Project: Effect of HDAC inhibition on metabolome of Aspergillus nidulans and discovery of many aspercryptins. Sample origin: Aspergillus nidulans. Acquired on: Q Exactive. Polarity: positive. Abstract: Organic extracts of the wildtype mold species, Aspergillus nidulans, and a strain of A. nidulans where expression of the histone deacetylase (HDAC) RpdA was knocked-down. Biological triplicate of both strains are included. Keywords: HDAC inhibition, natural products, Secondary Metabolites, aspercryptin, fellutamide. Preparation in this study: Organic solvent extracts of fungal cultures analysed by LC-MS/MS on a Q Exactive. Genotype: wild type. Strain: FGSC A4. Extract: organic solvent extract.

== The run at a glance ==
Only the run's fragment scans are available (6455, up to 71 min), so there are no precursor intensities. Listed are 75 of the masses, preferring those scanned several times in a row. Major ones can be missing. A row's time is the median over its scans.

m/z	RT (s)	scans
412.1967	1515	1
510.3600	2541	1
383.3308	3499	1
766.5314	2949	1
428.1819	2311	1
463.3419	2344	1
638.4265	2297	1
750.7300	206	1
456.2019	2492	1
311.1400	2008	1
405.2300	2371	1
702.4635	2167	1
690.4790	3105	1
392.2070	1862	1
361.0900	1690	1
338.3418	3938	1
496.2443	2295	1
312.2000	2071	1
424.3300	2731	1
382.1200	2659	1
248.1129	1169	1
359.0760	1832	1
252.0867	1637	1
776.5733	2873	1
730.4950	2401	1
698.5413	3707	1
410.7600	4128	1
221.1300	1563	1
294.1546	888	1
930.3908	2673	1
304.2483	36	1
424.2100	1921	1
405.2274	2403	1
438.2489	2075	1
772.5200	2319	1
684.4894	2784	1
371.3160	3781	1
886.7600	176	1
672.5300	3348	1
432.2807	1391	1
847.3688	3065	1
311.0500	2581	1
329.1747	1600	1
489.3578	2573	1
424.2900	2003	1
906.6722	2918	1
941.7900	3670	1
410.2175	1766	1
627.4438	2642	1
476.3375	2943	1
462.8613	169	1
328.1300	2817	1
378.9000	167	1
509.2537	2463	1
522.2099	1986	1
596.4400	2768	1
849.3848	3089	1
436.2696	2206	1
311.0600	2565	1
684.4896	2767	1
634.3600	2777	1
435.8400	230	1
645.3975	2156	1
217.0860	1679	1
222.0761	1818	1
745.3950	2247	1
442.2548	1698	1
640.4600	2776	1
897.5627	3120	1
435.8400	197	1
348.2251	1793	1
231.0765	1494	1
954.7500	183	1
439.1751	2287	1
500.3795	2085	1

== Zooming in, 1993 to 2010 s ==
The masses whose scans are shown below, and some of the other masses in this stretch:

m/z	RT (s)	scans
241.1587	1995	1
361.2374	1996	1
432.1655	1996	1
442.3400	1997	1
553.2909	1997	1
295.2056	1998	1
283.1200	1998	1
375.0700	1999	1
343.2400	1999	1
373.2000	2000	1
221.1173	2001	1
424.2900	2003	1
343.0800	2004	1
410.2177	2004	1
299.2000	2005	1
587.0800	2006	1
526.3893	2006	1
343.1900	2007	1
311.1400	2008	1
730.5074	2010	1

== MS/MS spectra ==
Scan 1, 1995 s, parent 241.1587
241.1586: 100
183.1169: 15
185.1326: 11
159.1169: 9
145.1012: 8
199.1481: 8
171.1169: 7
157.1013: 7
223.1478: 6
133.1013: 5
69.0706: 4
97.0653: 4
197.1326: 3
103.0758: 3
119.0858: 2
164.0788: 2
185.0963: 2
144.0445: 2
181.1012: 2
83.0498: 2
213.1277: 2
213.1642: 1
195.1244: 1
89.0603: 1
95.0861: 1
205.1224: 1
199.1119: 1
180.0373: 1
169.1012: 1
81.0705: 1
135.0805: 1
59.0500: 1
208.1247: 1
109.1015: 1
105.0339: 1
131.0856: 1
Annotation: Ion formula C17H21O+; adduct and structure open.
Peak formulas, by exact mass:
241.1586 = C17H21O+ precursor
223.1478 = C17H19+ (loss of H2O)
213.1642 = C16H21+ (loss of CO)
213.1277 = C15H17O+ (loss of C2H4)
199.1481 = C15H19+ (loss of C2H2O)
199.1119 = C14H15O+ (loss of C3H6)
197.1326 = C15H17+ (loss of C2H4O)
185.1326 = C14H17+ (loss of C3H4O)
185.0963 = C13H13O+ (loss of C4H8)
183.1169 = C14H15+ (loss of C3H6O)
181.1012 = C14H13+ (loss of C3H8O)
171.1169 = C13H15+ (loss of C4H6O)
169.1012 = C13H13+ (loss of C4H8O)
159.1169 = C12H15+ (loss of C5H6O)
157.1013 = C12H13+ (loss of C5H8O)
145.1012 = C11H13+ (loss of C6H8O)
135.0805 = C9H11O+ (loss of C8H10)
133.1013 = C10H13+ (loss of C7H8O)
131.0856 = C10H11+ (loss of C7H10O)
119.0858 = C9H11+ (loss of C8H10O)
109.1015 = C8H13+ (loss of C9H8O)
105.0339 = C7H5O+ (loss of C10H16)
97.0653 = C6H9O+ (loss of C11H12)
95.0861 = C7H11+ (loss of C10H10O)
83.0498 = C5H7O+ (loss of C12H14)
81.0705 = C6H9+ (loss of C11H12O)
69.0706 = C5H9+ (loss of C12H12O)
59.0500 = C3H7O+ (loss of C14H14)

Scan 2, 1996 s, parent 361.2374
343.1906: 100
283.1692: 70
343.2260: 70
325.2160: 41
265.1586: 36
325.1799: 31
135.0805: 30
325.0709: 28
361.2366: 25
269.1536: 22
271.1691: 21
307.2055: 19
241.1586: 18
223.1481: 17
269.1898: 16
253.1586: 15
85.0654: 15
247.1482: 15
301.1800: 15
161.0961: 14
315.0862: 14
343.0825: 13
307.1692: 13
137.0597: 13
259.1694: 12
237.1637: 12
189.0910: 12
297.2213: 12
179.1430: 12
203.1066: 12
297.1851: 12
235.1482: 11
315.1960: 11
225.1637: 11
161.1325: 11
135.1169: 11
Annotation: Ion C22H33O4+, likely [M+H]+ of C22H32O4; structure open.
Peak formulas, by exact mass:
361.2366 = C22H33O4+ precursor
325.2160 = C22H29O2+ (loss of 2 H2O)
315.1960 = C20H27O3+ (loss of C2H6O)
307.2055 = C22H27O+ (loss of 3 H2O)
301.1800 = C19H25O3+ (loss of C3H8O)
297.2213 = C21H29O+ (loss of CH2O2 + H2O)
297.1851 = C20H25O2+
283.1692 = C19H23O2+
271.1691 = C18H23O2+ (loss of C4H10O2)
269.1898 = C19H25O+ (loss of C3H8O3)
265.1586 = C19H21O+
259.1694 = C17H23O2+ (loss of C5H10O2)
247.1482 = C19H19+
241.1586 = C17H21O+ (loss of C5H12O3)
225.1637 = C17H21+ (loss of C5H12O4)
203.1066 = C13H15O2+ (loss of C9H18O2)
189.0910 = C12H13O2+ (loss of C10H20O2)
179.1430 = C12H19O+ (loss of C10H14O3)
161.1325 = C12H17+
161.0961 = C11H13O+
137.0597 = C8H9O2+
135.1169 = C10H15+
135.0805 = C9H11O+
85.0654 = C5H9O+

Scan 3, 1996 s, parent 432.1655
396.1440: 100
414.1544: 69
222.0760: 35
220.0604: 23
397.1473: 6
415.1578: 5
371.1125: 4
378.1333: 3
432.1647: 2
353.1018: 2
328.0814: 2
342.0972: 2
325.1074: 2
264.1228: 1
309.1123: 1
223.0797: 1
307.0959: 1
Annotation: Ion C22H26NO8+, likely [M+H]+ of C22H25NO8; structure open.
Peak formulas, by exact mass:
432.1647 = C22H26NO8+ precursor
414.1544 = C22H24NO7+ (loss of H2O)
396.1440 = C22H22NO6+ (loss of 2 H2O)
371.1125 = C20H19O7+ (loss of C2H7NO)
222.0760 = C11H12NO4+
220.0604 = C11H10NO4+

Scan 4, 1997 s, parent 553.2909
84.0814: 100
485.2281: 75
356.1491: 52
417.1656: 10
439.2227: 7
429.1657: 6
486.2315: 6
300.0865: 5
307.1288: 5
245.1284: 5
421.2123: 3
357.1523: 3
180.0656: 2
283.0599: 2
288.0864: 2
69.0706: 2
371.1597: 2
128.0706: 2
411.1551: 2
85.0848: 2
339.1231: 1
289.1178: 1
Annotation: Formula candidates: C31H41N2O7+, score 0.33. Mass differences fit C5H8 to 485.2281. By mass alone: 84.0814 C5H10N+. Often a marker: 84.0814 (lysine or pipecolate immonium); isomers are possible.

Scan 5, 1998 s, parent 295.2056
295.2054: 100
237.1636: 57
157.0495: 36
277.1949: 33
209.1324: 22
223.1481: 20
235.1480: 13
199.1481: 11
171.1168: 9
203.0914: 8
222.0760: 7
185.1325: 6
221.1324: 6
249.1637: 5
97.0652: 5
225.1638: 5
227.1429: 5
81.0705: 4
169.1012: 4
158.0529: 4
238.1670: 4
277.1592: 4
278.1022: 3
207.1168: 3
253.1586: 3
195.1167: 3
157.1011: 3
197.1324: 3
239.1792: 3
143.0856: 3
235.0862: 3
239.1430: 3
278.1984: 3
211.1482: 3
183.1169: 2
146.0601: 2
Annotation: Best ion formula, uncertain: C21H27O+.
Ranked candidates for C21H26O [M+H]+:
CC1CC=C2C3=C(CCC21C)C1(C)CCC(=O)C=C1C1CC31 (0.18)
CC1CC=C2C3=C(CCC21)C1(C)CCC(=O)C=C1C1(CC1)C3 (0.07)
not listed (0.75)
Peak formulas, by exact mass:
295.2054 = C21H27O+ precursor
277.1949 = C21H25+ (loss of H2O)
253.1586 = C18H21O+ (loss of C3H6)
249.1637 = C19H21+ (loss of C2H6O)
239.1792 = C18H23+ (loss of C3H4O)
239.1430 = C17H19O+ (loss of C4H8)
237.1636 = C18H21+ (loss of C3H6O)
235.1480 = C18H19+ (loss of C3H8O)
227.1429 = C16H19O+ (loss of C5H8)
225.1638 = C17H21+ (loss of C4H6O)
223.1481 = C17H19+ (loss of C4H8O)
221.1324 = C17H17+ (loss of C4H10O)
211.1482 = C16H19+ (loss of C5H8O)
209.1324 = C16H17+ (loss of C5H10O)
207.1168 = C16H15+ (loss of C5H12O)
199.1481 = C15H19+ (loss of C6H8O)
197.1324 = C15H17+ (loss of C6H10O)
195.1167 = C15H15+ (loss of C6H12O)
185.1325 = C14H17+ (loss of C7H10O)
183.1169 = C14H15+ (loss of C7H12O)
171.1168 = C13H15+ (loss of C8H12O)
169.1012 = C13H13+ (loss of C8H14O)
157.1011 = C12H13+ (loss of C9H14O)
143.0856 = C11H11+ (loss of C10H16O)
97.0652 = C6H9O+ (loss of C15H18)
81.0705 = C6H9+

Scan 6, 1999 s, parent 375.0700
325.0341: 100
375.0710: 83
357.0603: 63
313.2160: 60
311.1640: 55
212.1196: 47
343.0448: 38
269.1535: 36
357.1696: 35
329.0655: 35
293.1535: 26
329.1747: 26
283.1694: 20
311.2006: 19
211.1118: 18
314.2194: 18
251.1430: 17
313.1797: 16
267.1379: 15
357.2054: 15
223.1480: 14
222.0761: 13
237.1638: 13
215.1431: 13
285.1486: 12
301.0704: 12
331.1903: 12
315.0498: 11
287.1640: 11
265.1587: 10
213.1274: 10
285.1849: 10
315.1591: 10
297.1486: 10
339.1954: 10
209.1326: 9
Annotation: Mass differences fit H2O to 357.0603, CH4O to 343.0448, CH2O2 to 329.0655, C2H2O3 to 301.0704.

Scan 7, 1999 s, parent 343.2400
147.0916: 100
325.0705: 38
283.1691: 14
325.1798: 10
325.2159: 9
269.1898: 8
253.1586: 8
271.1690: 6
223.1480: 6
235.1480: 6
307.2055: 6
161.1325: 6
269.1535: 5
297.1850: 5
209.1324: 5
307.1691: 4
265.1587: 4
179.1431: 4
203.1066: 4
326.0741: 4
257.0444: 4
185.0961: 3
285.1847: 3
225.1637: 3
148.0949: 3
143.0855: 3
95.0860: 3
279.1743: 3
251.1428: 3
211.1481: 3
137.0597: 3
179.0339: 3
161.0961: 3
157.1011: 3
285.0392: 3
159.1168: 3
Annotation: By mass alone: 161.1325 C12H17+.

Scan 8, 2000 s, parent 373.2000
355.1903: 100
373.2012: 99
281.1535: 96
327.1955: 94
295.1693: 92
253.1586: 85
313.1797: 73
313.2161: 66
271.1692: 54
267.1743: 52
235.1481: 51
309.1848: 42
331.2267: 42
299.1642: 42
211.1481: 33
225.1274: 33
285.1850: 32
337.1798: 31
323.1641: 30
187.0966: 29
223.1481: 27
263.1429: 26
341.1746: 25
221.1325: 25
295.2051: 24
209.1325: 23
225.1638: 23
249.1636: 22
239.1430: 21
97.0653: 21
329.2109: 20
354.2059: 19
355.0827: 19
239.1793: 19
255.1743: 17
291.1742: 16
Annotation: Ion formula C22H29O5+; adduct and structure open.
Peak formulas, by exact mass:
373.2012 = C22H29O5+ precursor
355.1903 = C22H27O4+ (loss of H2O)
341.1746 = C21H25O4+ (loss of CH4O)
337.1798 = C22H25O3+ (loss of 2 H2O)
329.2109 = C21H29O3+ (loss of CO2)
327.1955 = C21H27O3+ (loss of CH2O2)
323.1641 = C21H23O3+
313.1797 = C20H25O3+ (loss of C2H4O2)
309.1848 = C21H25O2+ (loss of CH2O2 + H2O)
299.1642 = C19H23O3+ (loss of C3H6O2)
295.2051 = C21H27O+ (loss of CH2O4)
295.1693 = C20H23O2+ (loss of C2H6O3)
291.1742 = C21H23O+
285.1850 = C19H25O2+ (loss of C3H4O3)
281.1535 = C19H21O2+ (loss of C3H8O3)
271.1692 = C18H23O2+ (loss of C4H6O3)
267.1743 = C19H23O+ (loss of C3H6O4)
263.1429 = C19H19O+
255.1743 = C18H23O+ (loss of C4H6O4)
253.1586 = C18H21O+ (loss of C4H8O4)
249.1636 = C19H21+ (loss of C3H8O5)
239.1793 = C18H23+ (loss of C4H6O5)
239.1430 = C17H19O+ (loss of C5H10O4)
235.1481 = C18H19+ (loss of C4H10O5)
225.1638 = C17H21+ (loss of C5H8O5)
225.1274 = C16H17O+ (loss of C6H12O4)
223.1481 = C17H19+ (loss of C5H10O5)
221.1325 = C17H17+ (loss of C5H12O5)
211.1481 = C16H19+ (loss of C6H10O5)
209.1325 = C16H17+ (loss of C6H12O5)
187.0966 = C9H15O4+ (loss of C13H14O)
97.0653 = C6H9O+

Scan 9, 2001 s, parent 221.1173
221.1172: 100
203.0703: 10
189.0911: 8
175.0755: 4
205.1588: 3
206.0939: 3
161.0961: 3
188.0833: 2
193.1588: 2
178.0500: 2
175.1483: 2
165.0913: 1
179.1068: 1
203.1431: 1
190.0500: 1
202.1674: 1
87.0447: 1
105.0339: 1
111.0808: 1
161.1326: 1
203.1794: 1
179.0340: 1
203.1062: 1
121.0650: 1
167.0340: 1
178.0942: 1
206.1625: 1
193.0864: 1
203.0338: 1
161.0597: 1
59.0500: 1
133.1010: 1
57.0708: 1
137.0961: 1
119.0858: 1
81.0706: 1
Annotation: Ion formula C13H17O3+; adduct and structure open.
Ranked candidates for C13H16O3 [M+H]+:
Precocene II, COc1cc2c(cc1OC)OC(C)(C)C=C2 (0.10)
CC1CCC2CC(=O)OC2C2=CC(=O)CC21 (0.05)
(8-methoxy-5,6,7,8-tetrahydronaphthalen-2-yl) acetate, COC1CCCc2ccc(OC(C)=O)cc21 (0.04)
not listed (0.81)
Peak formulas, by exact mass:
221.1172 = C13H17O3+ precursor
206.0939 = C12H14O3+•
203.1062 = C13H15O2+ (loss of H2O)
193.0864 = C11H13O3+ (loss of C2H4)
189.0911 = C12H13O2+ (loss of CH4O)
188.0833 = C12H12O2+•
179.1068 = C11H15O2+ (loss of C2H2O)
175.0755 = C11H11O2+ (loss of C2H6O)
165.0913 = C10H13O2+ (loss of C3H4O)
161.0961 = C11H13O+ (loss of C2H4O2)
161.0597 = C10H9O2+ (loss of C3H8O)
137.0961 = C9H13O+ (loss of C4H4O2)
133.1010 = C10H13+ (loss of C3H4O3)
121.0650 = C8H9O+ (loss of C5H8O2)
119.0858 = C9H11+ (loss of C4H6O3)
111.0808 = C7H11O+ (loss of C6H6O2)
105.0339 = C7H5O+ (loss of C6H12O2)
87.0447 = C4H7O2+ (loss of C9H10O)
81.0706 = C6H9+ (loss of C7H8O3)
59.0500 = C3H7O+ (loss of C10H10O2)
57.0708 = C4H9+ (loss of C9H8O3)

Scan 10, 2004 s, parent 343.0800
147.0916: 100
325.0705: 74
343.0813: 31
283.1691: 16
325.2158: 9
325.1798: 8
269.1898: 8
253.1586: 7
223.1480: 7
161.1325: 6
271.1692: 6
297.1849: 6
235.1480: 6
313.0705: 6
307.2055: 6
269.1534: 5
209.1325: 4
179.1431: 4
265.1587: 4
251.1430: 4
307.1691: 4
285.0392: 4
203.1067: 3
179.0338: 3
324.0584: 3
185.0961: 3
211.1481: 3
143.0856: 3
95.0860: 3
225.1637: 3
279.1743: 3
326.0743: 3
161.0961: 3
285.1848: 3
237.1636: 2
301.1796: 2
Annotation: Mass differences fit H2O to 325.0705. By mass alone: 147.0916 C9H11N2+.

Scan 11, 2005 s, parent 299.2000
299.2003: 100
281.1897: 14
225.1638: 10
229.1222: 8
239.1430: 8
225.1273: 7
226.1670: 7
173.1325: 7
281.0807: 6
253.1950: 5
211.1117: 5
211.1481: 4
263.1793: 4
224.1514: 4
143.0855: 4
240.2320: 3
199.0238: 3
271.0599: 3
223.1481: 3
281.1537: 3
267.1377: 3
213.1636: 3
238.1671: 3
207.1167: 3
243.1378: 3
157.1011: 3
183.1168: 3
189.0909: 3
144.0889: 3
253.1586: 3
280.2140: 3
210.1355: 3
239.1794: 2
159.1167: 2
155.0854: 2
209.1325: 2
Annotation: Ion formula C20H27O2+; adduct and structure open.
Peak formulas, by exact mass:
299.2003 = C20H27O2+ precursor
281.1897 = C20H25O+ (loss of H2O)
263.1793 = C20H23+ (loss of 2 H2O)
253.1950 = C19H25+ (loss of CH2O2)
253.1586 = C18H21O+ (loss of C2H6O)
243.1378 = C16H19O2+ (loss of C4H8)
239.1794 = C18H23+ (loss of C2H4O2)
239.1430 = C17H19O+ (loss of C3H8O)
229.1222 = C15H17O2+ (loss of C5H10)
225.1638 = C17H21+ (loss of C3H6O2)
225.1273 = C16H17O+ (loss of C4H10O)
223.1481 = C17H19+ (loss of C3H8O2)
213.1636 = C16H21+ (loss of C4H6O2)
211.1481 = C16H19+ (loss of C4H8O2)
211.1117 = C15H15O+ (loss of C5H12O)
209.1325 = C16H17+ (loss of C4H10O2)
189.0909 = C12H13O2+ (loss of C8H14)
183.1168 = C14H15+ (loss of C6H12O2)
173.1325 = C13H17+ (loss of C7H10O2)
159.1167 = C12H15+ (loss of C8H12O2)
157.1011 = C12H13+ (loss of C8H14O2)
155.0854 = C12H11+ (loss of C8H16O2)
143.0855 = C11H11+ (loss of C9H16O2)

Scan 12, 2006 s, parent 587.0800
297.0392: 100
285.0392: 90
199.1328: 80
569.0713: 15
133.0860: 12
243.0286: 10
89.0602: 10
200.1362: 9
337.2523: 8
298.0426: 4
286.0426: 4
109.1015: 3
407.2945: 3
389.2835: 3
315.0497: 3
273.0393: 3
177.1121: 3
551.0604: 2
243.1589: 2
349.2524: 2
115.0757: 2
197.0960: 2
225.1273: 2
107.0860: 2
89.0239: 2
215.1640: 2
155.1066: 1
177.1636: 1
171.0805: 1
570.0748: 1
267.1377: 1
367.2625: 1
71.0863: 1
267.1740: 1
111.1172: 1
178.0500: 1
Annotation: Formula candidates: C30H19O13+, score 0.52; C24H24ClO15+, score 0.23; C25H24KO14+, score 0.12. If C30H19O13+: fragment formulas: 569.0713 C30H17O12+, 297.0392 C16H9O6+, 285.0392 C15H9O6+, 243.0286 C13H7O5+. Mass differences fit H2O to 569.0713.

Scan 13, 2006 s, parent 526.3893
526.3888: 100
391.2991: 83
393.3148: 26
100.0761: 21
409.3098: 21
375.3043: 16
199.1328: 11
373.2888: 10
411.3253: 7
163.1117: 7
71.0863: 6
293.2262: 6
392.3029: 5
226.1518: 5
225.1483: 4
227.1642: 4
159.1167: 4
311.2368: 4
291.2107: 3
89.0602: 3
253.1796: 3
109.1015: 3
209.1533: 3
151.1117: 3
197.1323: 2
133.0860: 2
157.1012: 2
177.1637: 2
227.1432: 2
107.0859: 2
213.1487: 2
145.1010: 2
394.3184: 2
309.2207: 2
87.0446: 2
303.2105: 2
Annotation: Best ion formula, uncertain: C33H52NO4+.
Peak formulas, by exact mass:
526.3888 = C33H52NO4+ precursor
411.3253 = C28H43O2+ (loss of C5H9NO2)
409.3098 = C28H41O2+ (loss of C5H11NO2)
393.3148 = C28H41O+ (loss of C5H11NO3)
391.2991 = C28H39O+ (loss of C5H13NO3)
375.3043 = C28H39+ (loss of C5H13NO4)
311.2368 = C22H31O+
293.2262 = C22H29+
291.2107 = C22H27+
227.1642 = C13H23O3+
225.1483 = C13H21O3+
199.1328 = C11H19O3+
163.1117 = C11H15O+
159.1167 = C12H15+
100.0761 = C5H10NO+
71.0863 = C5H11+

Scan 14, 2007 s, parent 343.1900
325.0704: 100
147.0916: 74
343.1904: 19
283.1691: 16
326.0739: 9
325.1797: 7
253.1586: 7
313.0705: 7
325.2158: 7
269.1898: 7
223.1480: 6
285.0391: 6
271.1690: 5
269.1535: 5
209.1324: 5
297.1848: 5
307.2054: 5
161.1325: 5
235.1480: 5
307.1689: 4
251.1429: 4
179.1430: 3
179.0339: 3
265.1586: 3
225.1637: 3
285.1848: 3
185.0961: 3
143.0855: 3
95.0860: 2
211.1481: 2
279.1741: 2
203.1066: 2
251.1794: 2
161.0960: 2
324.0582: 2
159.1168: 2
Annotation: Best ion formula, uncertain: C21H27O4+. A better scan would help confirm this. Much of the strong signal is not assigned to this ion.

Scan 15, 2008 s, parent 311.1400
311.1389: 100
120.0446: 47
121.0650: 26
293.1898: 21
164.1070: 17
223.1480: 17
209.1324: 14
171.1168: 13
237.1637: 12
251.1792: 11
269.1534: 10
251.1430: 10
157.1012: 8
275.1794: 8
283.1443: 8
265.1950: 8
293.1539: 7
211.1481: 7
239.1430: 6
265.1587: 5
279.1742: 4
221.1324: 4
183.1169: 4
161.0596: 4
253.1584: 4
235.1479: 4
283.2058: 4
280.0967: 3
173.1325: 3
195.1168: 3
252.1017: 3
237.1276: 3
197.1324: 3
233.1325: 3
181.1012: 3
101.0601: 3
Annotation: By mass alone: 173.1325 C13H17+, 171.1168 C13H15+, 157.1012 C12H13+, 101.0601 C5H9O2+.

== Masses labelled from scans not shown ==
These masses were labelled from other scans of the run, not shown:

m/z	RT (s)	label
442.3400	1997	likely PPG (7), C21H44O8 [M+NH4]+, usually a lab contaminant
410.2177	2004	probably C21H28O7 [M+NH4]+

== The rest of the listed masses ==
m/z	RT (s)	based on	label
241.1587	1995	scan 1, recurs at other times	C17H21O+ (perhaps background, or a peak's tail)
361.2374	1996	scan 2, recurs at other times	probably C22H32O4 [M+H]+ (perhaps background, or a peak's tail)
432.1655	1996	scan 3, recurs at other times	probably C22H25NO8 [M+H]+ (perhaps background, or a peak's tail)
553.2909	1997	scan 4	unknown
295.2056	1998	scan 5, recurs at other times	tentatively C21H27O+ (perhaps background, or a peak's tail)
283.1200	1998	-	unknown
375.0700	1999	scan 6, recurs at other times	unknown (perhaps background, or a peak's tail)
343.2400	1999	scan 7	unknown
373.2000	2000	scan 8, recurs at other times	C22H29O5+ (perhaps background, or a peak's tail)
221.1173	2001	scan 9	C13H17O3+
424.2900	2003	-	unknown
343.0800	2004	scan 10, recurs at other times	unknown (perhaps background, or a peak's tail)
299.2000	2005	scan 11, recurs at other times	C20H27O2+ (perhaps background, or a peak's tail)
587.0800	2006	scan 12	unknown
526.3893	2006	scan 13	tentatively C33H52NO4+
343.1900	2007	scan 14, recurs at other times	tentatively C21H27O4+ (the spectrum may be mixed) (perhaps background, or a peak's tail)
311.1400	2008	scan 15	unknown
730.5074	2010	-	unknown